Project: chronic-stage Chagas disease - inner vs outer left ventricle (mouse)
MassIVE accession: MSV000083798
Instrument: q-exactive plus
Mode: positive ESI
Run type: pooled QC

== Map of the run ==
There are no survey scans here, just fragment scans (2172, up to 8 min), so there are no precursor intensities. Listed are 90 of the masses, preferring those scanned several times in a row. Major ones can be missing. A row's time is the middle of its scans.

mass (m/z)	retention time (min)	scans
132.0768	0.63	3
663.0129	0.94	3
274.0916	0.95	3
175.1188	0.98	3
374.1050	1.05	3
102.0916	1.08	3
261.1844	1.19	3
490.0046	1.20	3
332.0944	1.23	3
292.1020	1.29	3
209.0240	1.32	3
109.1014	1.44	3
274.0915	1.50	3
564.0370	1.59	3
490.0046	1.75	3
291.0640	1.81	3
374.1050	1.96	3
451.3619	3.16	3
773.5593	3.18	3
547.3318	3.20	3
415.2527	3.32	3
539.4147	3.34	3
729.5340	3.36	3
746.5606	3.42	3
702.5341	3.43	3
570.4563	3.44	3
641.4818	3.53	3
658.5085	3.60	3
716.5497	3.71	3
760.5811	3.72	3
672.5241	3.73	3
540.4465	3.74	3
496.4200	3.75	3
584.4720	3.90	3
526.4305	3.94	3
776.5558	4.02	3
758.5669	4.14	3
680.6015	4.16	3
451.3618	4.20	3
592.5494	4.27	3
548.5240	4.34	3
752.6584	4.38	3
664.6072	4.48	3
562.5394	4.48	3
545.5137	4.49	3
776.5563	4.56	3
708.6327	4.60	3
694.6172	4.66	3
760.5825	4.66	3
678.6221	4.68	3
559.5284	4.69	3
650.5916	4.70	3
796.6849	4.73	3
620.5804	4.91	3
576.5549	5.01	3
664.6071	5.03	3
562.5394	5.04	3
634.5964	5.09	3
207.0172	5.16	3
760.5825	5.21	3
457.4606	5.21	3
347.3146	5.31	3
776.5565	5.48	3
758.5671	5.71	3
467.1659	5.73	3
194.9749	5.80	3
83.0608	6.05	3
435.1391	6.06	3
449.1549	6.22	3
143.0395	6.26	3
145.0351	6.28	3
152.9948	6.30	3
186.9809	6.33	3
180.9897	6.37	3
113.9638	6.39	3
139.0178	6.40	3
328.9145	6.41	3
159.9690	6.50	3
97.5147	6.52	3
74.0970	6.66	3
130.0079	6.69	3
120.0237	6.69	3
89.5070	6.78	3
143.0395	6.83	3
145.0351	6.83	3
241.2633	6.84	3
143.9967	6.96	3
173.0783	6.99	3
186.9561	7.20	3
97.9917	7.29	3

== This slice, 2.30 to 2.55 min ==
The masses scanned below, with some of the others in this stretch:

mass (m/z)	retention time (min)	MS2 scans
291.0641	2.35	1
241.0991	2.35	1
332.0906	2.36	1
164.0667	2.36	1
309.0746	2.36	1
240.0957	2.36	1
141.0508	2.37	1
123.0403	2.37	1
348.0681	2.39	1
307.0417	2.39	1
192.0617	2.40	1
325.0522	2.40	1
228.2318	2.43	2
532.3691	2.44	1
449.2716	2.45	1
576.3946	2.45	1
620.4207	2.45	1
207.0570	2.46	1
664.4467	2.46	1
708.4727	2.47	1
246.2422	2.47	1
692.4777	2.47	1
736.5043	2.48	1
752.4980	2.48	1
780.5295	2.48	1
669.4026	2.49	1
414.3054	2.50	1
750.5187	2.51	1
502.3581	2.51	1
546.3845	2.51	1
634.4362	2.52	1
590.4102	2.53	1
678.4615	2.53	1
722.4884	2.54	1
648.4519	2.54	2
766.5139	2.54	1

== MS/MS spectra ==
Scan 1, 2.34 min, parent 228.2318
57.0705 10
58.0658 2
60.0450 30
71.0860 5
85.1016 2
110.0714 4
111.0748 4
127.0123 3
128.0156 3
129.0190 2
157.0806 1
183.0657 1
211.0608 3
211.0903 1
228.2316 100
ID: Ion C14H30NO+, likely [M+H]+ of C14H29NO; structure open.
Annotated peaks:
- 228.2316 C14H30NO+ (precursor)
- 85.1016 C6H13+
- 71.0860 C5H11+
- 60.0450 C2H6NO+
- 58.0658 C3H8N+
- 57.0705 C4H9+
Ranked candidates for C14H29NO [M+H]+:
- N-dodecylacetamide, CCCCCCCCCCCCNC(C)=O 0.30
- something else 0.70

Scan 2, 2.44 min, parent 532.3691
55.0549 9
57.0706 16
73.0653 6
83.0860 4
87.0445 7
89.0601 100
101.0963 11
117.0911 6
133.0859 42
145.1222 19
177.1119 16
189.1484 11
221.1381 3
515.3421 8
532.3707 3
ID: Ion C24H54NO11+, likely [M+NH4]+ of C24H50O11; structure open. Likely class: Organooxygen compounds.
Annotated peaks:
- 532.3707 C24H54NO11+ (precursor)
- 515.3421 C24H51O11+ (NH3 lost)
- 189.1484 C10H21O3+
- 177.1119 C8H17O4+
- 145.1222 C8H17O2+
- 117.0911 C6H13O2+
- 101.0963 C6H13O+
- 89.0601 C4H9O2+
- 87.0445 C4H7O2+
- 83.0860 C6H11+
- 73.0653 C4H9O+
- 57.0706 C4H9+
- 55.0549 C4H7+
Ranked candidates for C24H50O11 [M+NH4]+:
- CC(CO)OCC(C)OCC(C)OCC(C)OCCOCCOCCOCCOCCOCCO (in silico) 0.08
- CCCCOCCOCCOCCOCCOCCOCCOCCOCCOCCOCCO 0.08
- CCC(C)OCCOCCOCCOCCOCCOCCOCCOCCOCCOCCO 0.04
- something else 0.80

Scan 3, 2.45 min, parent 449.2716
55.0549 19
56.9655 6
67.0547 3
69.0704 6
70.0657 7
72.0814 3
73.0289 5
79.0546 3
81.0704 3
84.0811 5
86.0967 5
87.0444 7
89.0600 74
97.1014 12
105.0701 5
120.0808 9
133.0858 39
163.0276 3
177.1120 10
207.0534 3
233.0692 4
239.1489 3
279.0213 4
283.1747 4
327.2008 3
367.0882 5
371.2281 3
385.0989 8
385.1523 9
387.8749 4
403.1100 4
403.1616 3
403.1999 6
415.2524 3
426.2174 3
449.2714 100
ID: By mass alone: 120.0808 C8H10N+, 105.0701 C8H9+, 97.1014 C7H13+, 89.0600 C4H9O2+, 87.0444 C4H7O2+, 86.0967 C5H12N+, 84.0811 C5H10N+, 73.0289 C3H5O2+, 70.0657 C4H8N+, 69.0704 C5H9+, 55.0549 C4H7+. Often a marker: 89.0600 (polyethylene glycol unit); isomers are possible.

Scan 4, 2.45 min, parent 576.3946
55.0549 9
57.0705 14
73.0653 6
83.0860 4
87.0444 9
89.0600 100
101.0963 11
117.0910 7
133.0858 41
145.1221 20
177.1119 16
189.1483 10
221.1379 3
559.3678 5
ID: Tentatively CCCCOCCOCCOCCOCCOCCOCCOCCOCCOCCOCCOCCO (C26H54O12, [M+NH4]+). Likely class: Organooxygen compounds.
Annotated peaks:
- 559.3678 C26H55O12+ (NH3 lost)
- 189.1483 C10H21O3+
- 177.1119 C8H17O4+
- 145.1221 C8H17O2+
- 117.0910 C6H13O2+
- 101.0963 C6H13O+
- 89.0600 C4H9O2+
- 87.0444 C4H7O2+
- 83.0860 C6H11+
- 73.0653 C4H9O+
- 57.0705 C4H9+
- 55.0549 C4H7+
Ranked candidates for C26H54O12 [M+NH4]+:
- CCCCOCCOCCOCCOCCOCCOCCOCCOCCOCCOCCOCCO 0.67
- something else 0.33

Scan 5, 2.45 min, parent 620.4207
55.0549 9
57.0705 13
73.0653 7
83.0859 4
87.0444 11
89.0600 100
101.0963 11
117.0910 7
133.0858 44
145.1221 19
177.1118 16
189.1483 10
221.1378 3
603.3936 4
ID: Tentatively CCCCOCCOCCOCCOCCOCCOCCOCCOCCOCCOCCOCCOCCO (C28H58O13, [M+NH4]+). Likely class: Organooxygen compounds.
Annotated peaks:
- 189.1483 C10H21O3+
- 177.1118 C8H17O4+
- 145.1221 C8H17O2+
- 117.0910 C6H13O2+
- 101.0963 C6H13O+
- 89.0600 C4H9O2+
- 87.0444 C4H7O2+
- 73.0653 C4H9O+
- 57.0705 C4H9+
- 55.0549 C4H7+
Ranked candidates for C28H58O13 [M+NH4]+:
- CCCCOCCOCCOCCOCCOCCOCCOCCOCCOCCOCCOCCOCCO 0.54
- CCC(C)OCCOCCOCCOCCOCCOCCOCCOCCOCCOCCOCCOCCO 0.04
- something else 0.42

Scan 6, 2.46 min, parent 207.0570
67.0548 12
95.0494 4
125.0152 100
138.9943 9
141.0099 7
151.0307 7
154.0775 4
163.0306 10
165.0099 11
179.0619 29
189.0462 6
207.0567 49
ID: Ion formula C12H12ClO+; adduct and structure open.
Annotated peaks:
- 207.0567 C12H12ClO+ (precursor)
- 189.0462 C12H10Cl+ (H2O lost)
- 179.0619 C11H12Cl+ (CO lost)
- 165.0099 C9H6ClO+ (C3H6 lost)
- 163.0306 C10H8Cl+ (C2H4O lost)
- 151.0307 C9H8Cl+ (C3H4O lost)
- 141.0099 C7H6ClO+ (C5H6 lost)
- 138.9943 C7H4ClO+ (C5H8 lost)
- 125.0152 C7H6Cl+ (C5H6O lost)
- 67.0548 C5H7+
Ranked candidates:
- 2-(2-chlorophenyl)-2-hydroxycyclohexan-1-one, O=C1CCCCC1(O)c1ccccc1Cl as [M+H-H2O]+ 0.22
- 2-(4-chlorophenyl)cyclohex-2-en-1-one, O=C1CCCC=C1c1ccc(Cl)cc1 as [M+H]+ 0.04
- 2-[(2-chlorophenyl)methylidene]cyclopentan-1-one, O=C1CCCC1=Cc1ccccc1Cl as [M+H]+ 0.04
- something else 0.70

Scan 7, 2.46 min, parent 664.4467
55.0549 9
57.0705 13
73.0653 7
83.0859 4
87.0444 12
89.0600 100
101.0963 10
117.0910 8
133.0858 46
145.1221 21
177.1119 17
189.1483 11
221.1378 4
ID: Ion C30H66NO14+, likely [M+NH4]+ of C30H62O14; structure open. Likely class: Organooxygen compounds.
Annotated peaks:
- 189.1483 C10H21O3+
- 177.1119 C8H17O4+
- 145.1221 C8H17O2+
- 117.0910 C6H13O2+
- 101.0963 C6H13O+
- 89.0600 C4H9O2+
- 87.0444 C4H7O2+
- 83.0859 C6H11+
- 73.0653 C4H9O+
- 57.0705 C4H9+
- 55.0549 C4H7+
Ranked candidates for C30H62O14 [M+NH4]+:
- CCCCOCCOCCOCCOCCOCCOCCOCCOCCOCCOCCOCCOCCOCCO (in silico) 0.19
- CC(C)COCCOCCOCCOCCOCCOCCOCCOCCOCCOCCOCCOCCOCCO 0.05
- something else 0.76

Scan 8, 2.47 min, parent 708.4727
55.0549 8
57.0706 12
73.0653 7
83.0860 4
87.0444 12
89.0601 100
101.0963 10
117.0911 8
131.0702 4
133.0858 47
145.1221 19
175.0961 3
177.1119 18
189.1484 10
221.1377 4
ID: Ion C32H70NO15+, likely [M+NH4]+ of C32H66O15; structure open. Likely class: Organooxygen compounds.
Annotated peaks:
- 189.1484 C10H21O3+
- 177.1119 C8H17O4+
- 145.1221 C8H17O2+
- 117.0911 C6H13O2+
- 101.0963 C6H13O+
- 89.0601 C4H9O2+
- 87.0444 C4H7O2+
- 83.0860 C6H11+
- 73.0653 C4H9O+
- 57.0706 C4H9+
- 55.0549 C4H7+

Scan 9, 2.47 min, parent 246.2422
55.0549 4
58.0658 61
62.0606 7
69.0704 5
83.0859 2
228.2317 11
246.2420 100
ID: Ion formula C14H32NO2+; adduct and structure open.
Annotated peaks:
- 246.2420 C14H32NO2+ (precursor)
- 228.2317 C14H30NO+ (H2O lost)
- 69.0704 C5H9+
- 62.0606 C2H8NO+
- 58.0658 C3H8N+
- 55.0549 C4H7+

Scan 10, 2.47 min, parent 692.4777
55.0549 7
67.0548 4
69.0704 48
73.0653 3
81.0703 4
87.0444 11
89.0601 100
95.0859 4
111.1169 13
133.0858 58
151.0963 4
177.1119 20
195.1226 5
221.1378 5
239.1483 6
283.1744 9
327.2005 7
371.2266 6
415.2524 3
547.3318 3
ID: Ion C32H70NO14+, likely [M+NH4]+ of C32H66O14; structure open.
Annotated peaks:
- 371.2266 C16H35O9+
- 327.2005 C14H31O8+
- 283.1744 C12H27O7+
- 239.1483 C10H23O6+
- 221.1378 C10H21O5+
- 195.1226 C8H19O5+
- 177.1119 C8H17O4+
- 151.0963 C6H15O4+
- 111.1169 C8H15+
- 89.0601 C4H9O2+
- 87.0444 C4H7O2+
- 81.0703 C6H9+
- 69.0704 C5H9+
- 55.0549 C4H7+

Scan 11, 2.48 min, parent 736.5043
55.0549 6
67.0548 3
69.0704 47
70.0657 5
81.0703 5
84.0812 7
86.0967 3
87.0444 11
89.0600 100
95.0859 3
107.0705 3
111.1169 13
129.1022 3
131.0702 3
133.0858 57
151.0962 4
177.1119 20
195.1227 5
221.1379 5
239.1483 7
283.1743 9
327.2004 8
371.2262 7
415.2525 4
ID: Best ion formula, uncertain: C34H74NO15+. A better scan would help confirm this.
Annotated peaks:
- 327.2004 C14H31O8+
- 283.1743 C12H27O7+
- 239.1483 C10H23O6+
- 221.1379 C10H21O5+
- 195.1227 C8H19O5+
- 177.1119 C8H17O4+
- 111.1169 C8H15+
- 89.0600 C4H9O2+
- 87.0444 C4H7O2+
- 81.0703 C6H9+
- 69.0704 C5H9+
- 55.0549 C4H7+
Ranked candidates for C34H70O15 [M+NH4]+:
- CCCCCCOCCOCCOCCOCCOCCOCCOCCOCCOCCOCCOCCOCCOCCOCCO (in silico) 0.12
- something else 0.88

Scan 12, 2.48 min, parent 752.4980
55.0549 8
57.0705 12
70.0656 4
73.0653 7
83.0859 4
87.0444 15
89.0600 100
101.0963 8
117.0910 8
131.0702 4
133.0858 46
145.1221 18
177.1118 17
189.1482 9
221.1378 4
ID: Ion C34H74NO16+, likely [M+NH4]+ of C34H70O16; structure open. Likely class: Organooxygen compounds.
Annotated peaks:
- 221.1378 C10H21O5+
- 189.1482 C10H21O3+
- 177.1118 C8H17O4+
- 145.1221 C8H17O2+
- 117.0910 C6H13O2+
- 101.0963 C6H13O+
- 89.0600 C4H9O2+
- 87.0444 C4H7O2+
- 83.0859 C6H11+
- 73.0653 C4H9O+
- 57.0705 C4H9+
- 55.0549 C4H7+
Ranked candidates for C34H70O16 [M+NH4]+:
- CCCCOCCOCCOCCOCCOCCOCCOCCOCCOCCOCCOCCOCCOCCOCCOCCO 0.48
- CC(C)COCCOCCOCCOCCOCCOCCOCCOCCOCCOCCOCCOCCOCCOCCOCCO 0.05
- something else 0.47

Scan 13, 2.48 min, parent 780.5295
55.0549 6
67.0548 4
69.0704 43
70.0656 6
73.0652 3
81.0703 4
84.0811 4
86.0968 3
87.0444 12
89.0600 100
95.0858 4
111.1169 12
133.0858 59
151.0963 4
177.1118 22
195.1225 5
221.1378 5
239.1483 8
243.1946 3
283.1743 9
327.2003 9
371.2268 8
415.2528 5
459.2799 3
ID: Ion C36H78NO16+, likely [M+NH4]+ of C36H74O16; structure open.
Annotated peaks:
- 415.2528 C18H39O10+
- 371.2268 C16H35O9+
- 327.2003 C14H31O8+
- 283.1743 C12H27O7+
- 239.1483 C10H23O6+
- 221.1378 C10H21O5+
- 195.1225 C8H19O5+
- 177.1118 C8H17O4+
- 111.1169 C8H15+
- 89.0600 C4H9O2+
- 87.0444 C4H7O2+
- 69.0704 C5H9+
- 55.0549 C4H7+

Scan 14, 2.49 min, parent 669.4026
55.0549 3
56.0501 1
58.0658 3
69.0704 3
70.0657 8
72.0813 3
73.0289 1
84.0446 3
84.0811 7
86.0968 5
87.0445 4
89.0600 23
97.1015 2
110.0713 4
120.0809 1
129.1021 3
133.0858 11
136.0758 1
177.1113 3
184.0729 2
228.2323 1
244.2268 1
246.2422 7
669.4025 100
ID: Elutes with scan 7, and the two masses fit one molecule, C30H62O14, as [M+NH4]+ there and [M+Na]+ here. From this scan alone: By mass alone: 136.0758 C8H10NO+, 120.0809 C8H10N+, 110.0713 C5H8N3+, 97.1015 C7H13+, 89.0600 C4H9O2+, 87.0445 C4H7O2+, 86.0968 C5H12N+, 84.0811 C5H10N+, 84.0446 C4H6NO+, 72.0813 C4H10N+, 70.0657 C4H8N+, 69.0704 C5H9+, 58.0658 C3H8N+, 56.0501 C3H6N+, 55.0549 C4H7+. Often a marker: 110.0713 (histidine immonium), 89.0600 (polyethylene glycol unit), 84.0811 (lysine or pipecolate immonium); isomers are possible.

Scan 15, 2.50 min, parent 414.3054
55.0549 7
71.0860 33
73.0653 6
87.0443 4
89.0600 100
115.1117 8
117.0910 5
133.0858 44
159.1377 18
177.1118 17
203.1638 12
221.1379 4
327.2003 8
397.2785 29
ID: Ion C19H44NO8+, likely [M+NH4]+ of C19H40O8; structure open. Likely class: Organooxygen compounds.
Annotated peaks:
- 397.2785 C19H41O8+ (NH3 lost)
- 327.2003 C14H31O8+ (C5H13N lost)
- 203.1638 C11H23O3+
- 177.1118 C8H17O4+
- 159.1377 C9H19O2+
- 117.0910 C6H13O2+
- 115.1117 C7H15O+
- 89.0600 C4H9O2+
- 73.0653 C4H9O+
- 71.0860 C5H11+
- 55.0549 C4H7+
Ranked candidates for C19H40O8 [M+NH4]+:
- CCCCOCC(C)OCCOCCOCCOCCOCCOCCO (in silico) 0.09
- CCCCOCCCOCCOCCOCCOCCOCCOCCO (in silico) 0.07
- something else 0.84

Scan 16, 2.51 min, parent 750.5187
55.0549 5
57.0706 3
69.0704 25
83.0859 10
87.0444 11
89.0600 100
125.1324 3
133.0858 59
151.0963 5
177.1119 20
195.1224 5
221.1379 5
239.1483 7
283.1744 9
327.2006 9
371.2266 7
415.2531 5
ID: By mass alone: 89.0600 C4H9O2+, 87.0444 C4H7O2+, 83.0859 C6H11+, 69.0704 C5H9+, 55.0549 C4H7+. Often a marker: 89.0600 (polyethylene glycol unit); isomers are possible.

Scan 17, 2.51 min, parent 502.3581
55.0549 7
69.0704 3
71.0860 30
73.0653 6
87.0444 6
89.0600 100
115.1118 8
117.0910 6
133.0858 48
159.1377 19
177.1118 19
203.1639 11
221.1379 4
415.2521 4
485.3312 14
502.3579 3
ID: Ion C23H52NO10+, likely [M+NH4]+ of C23H48O10; structure open. Likely class: Organooxygen compounds.
Annotated peaks:
- 502.3579 C23H52NO10+ (precursor)
- 485.3312 C23H49O10+ (NH3 lost)
- 221.1379 C10H21O5+
- 203.1639 C11H23O3+
- 177.1118 C8H17O4+
- 159.1377 C9H19O2+
- 117.0910 C6H13O2+
- 115.1118 C7H15O+
- 89.0600 C4H9O2+
- 87.0444 C4H7O2+
- 73.0653 C4H9O+
- 71.0860 C5H11+
- 55.0549 C4H7+
Ranked candidates for C23H48O10 [M+NH4]+:
- CCCCCOCCOCCOCCOCCOCCOCCOCCOCCOCCO 0.34
- CC(C)CCOCCOCCOCCOCCOCCOCCOCCOCCOCCO 0.15
- CCC(C)COCCOCCOCCOCCOCCOCCOCCOCCOCCO 0.11
- something else 0.40

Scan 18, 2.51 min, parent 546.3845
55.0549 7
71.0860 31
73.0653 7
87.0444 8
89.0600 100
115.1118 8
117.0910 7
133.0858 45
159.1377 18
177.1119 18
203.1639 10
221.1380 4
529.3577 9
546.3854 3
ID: Ion C25H56NO11+, likely [M+NH4]+ of C25H52O11; structure open. Likely class: Organooxygen compounds.
Annotated peaks:
- 546.3854 C25H56NO11+ (precursor)
- 529.3577 C25H53O11+ (NH3 lost)
- 221.1380 C10H21O5+
- 203.1639 C11H23O3+
- 177.1119 C8H17O4+
- 159.1377 C9H19O2+
- 117.0910 C6H13O2+
- 115.1118 C7H15O+
- 89.0600 C4H9O2+
- 87.0444 C4H7O2+
- 73.0653 C4H9O+
- 71.0860 C5H11+
- 55.0549 C4H7+
Ranked candidates for C25H52O11 [M+NH4]+:
- CCCCCOCCOCCOCCOCCOCCOCCOCCOCCOCCOCCO 0.22
- CC(C)CCOCCOCCOCCOCCOCCOCCOCCOCCOCCOCCO 0.19
- CCC(C)COCCOCCOCCOCCOCCOCCOCCOCCOCCOCCO 0.17
- something else 0.42

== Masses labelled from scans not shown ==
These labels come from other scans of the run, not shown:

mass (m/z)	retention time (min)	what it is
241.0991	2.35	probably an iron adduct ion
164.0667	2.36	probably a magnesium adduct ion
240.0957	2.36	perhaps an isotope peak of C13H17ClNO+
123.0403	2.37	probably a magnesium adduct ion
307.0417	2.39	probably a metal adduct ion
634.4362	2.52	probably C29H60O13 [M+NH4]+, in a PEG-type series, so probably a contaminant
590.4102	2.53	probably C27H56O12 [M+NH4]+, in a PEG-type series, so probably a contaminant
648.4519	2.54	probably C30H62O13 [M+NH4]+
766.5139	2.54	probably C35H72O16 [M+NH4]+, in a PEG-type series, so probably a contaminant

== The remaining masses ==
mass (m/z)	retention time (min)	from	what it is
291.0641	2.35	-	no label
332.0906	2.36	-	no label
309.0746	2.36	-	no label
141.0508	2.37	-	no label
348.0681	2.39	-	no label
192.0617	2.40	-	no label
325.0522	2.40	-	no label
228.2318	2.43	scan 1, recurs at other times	probably C14H29NO [M+H]+ (perhaps background, or a peak's tail)
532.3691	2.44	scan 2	probably C24H50O11 [M+NH4]+, in a PEG-type series, so probably a contaminant
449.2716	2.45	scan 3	no label
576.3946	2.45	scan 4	tentatively CCCCOCCOCCOCCOCCOCCOCCOCCOCCOCCOCCOCCO, C26H54O12 [M+NH4]+, usually a lab contaminant
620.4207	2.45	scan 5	tentatively CCCCOCCOCCOCCOCCOCCOCCOCCOCCOCCOCCOCCOCCO, C28H58O13 [M+NH4]+, usually a lab contaminant
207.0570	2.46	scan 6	C12H12ClO+
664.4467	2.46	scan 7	probably C30H62O14 [M+NH4]+, in a PEG-type series, so probably a contaminant
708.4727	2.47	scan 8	probably C32H66O15 [M+NH4]+, in a PEG-type series, so probably a contaminant
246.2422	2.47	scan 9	C14H32NO2+
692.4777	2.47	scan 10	probably C32H66O14 [M+NH4]+
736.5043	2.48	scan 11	tentatively C34H74NO15+
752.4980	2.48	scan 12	probably C34H70O16 [M+NH4]+, in a PEG-type series, so probably a contaminant
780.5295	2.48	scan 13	probably C36H74O16 [M+NH4]+
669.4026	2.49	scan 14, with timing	probably [M+Na]+ of the molecule that gives 664.4467 (C30H62O14), in a PEG-type series, so probably a contaminant
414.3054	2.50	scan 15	probably C19H40O8 [M+NH4]+
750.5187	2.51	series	likely an ethoxylated polymer, in a series with steps of C2H4O
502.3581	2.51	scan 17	probably C23H48O10 [M+NH4]+, in a PEG-type series, so probably a contaminant
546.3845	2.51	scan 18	probably C25H52O11 [M+NH4]+, in a PEG-type series, so probably a contaminant
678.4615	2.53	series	likely an ethoxylated polymer, in a series with steps of C2H4O
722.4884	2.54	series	likely an ethoxylated polymer, in a series with steps of C2H4O

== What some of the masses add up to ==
- At 2.46 min, 2 masses probably come from one molecule, C30H62O14, in a PEG-type series, so probably a contaminant: 664.4467 [M+NH4]+ and 669.4026 [M+Na]+.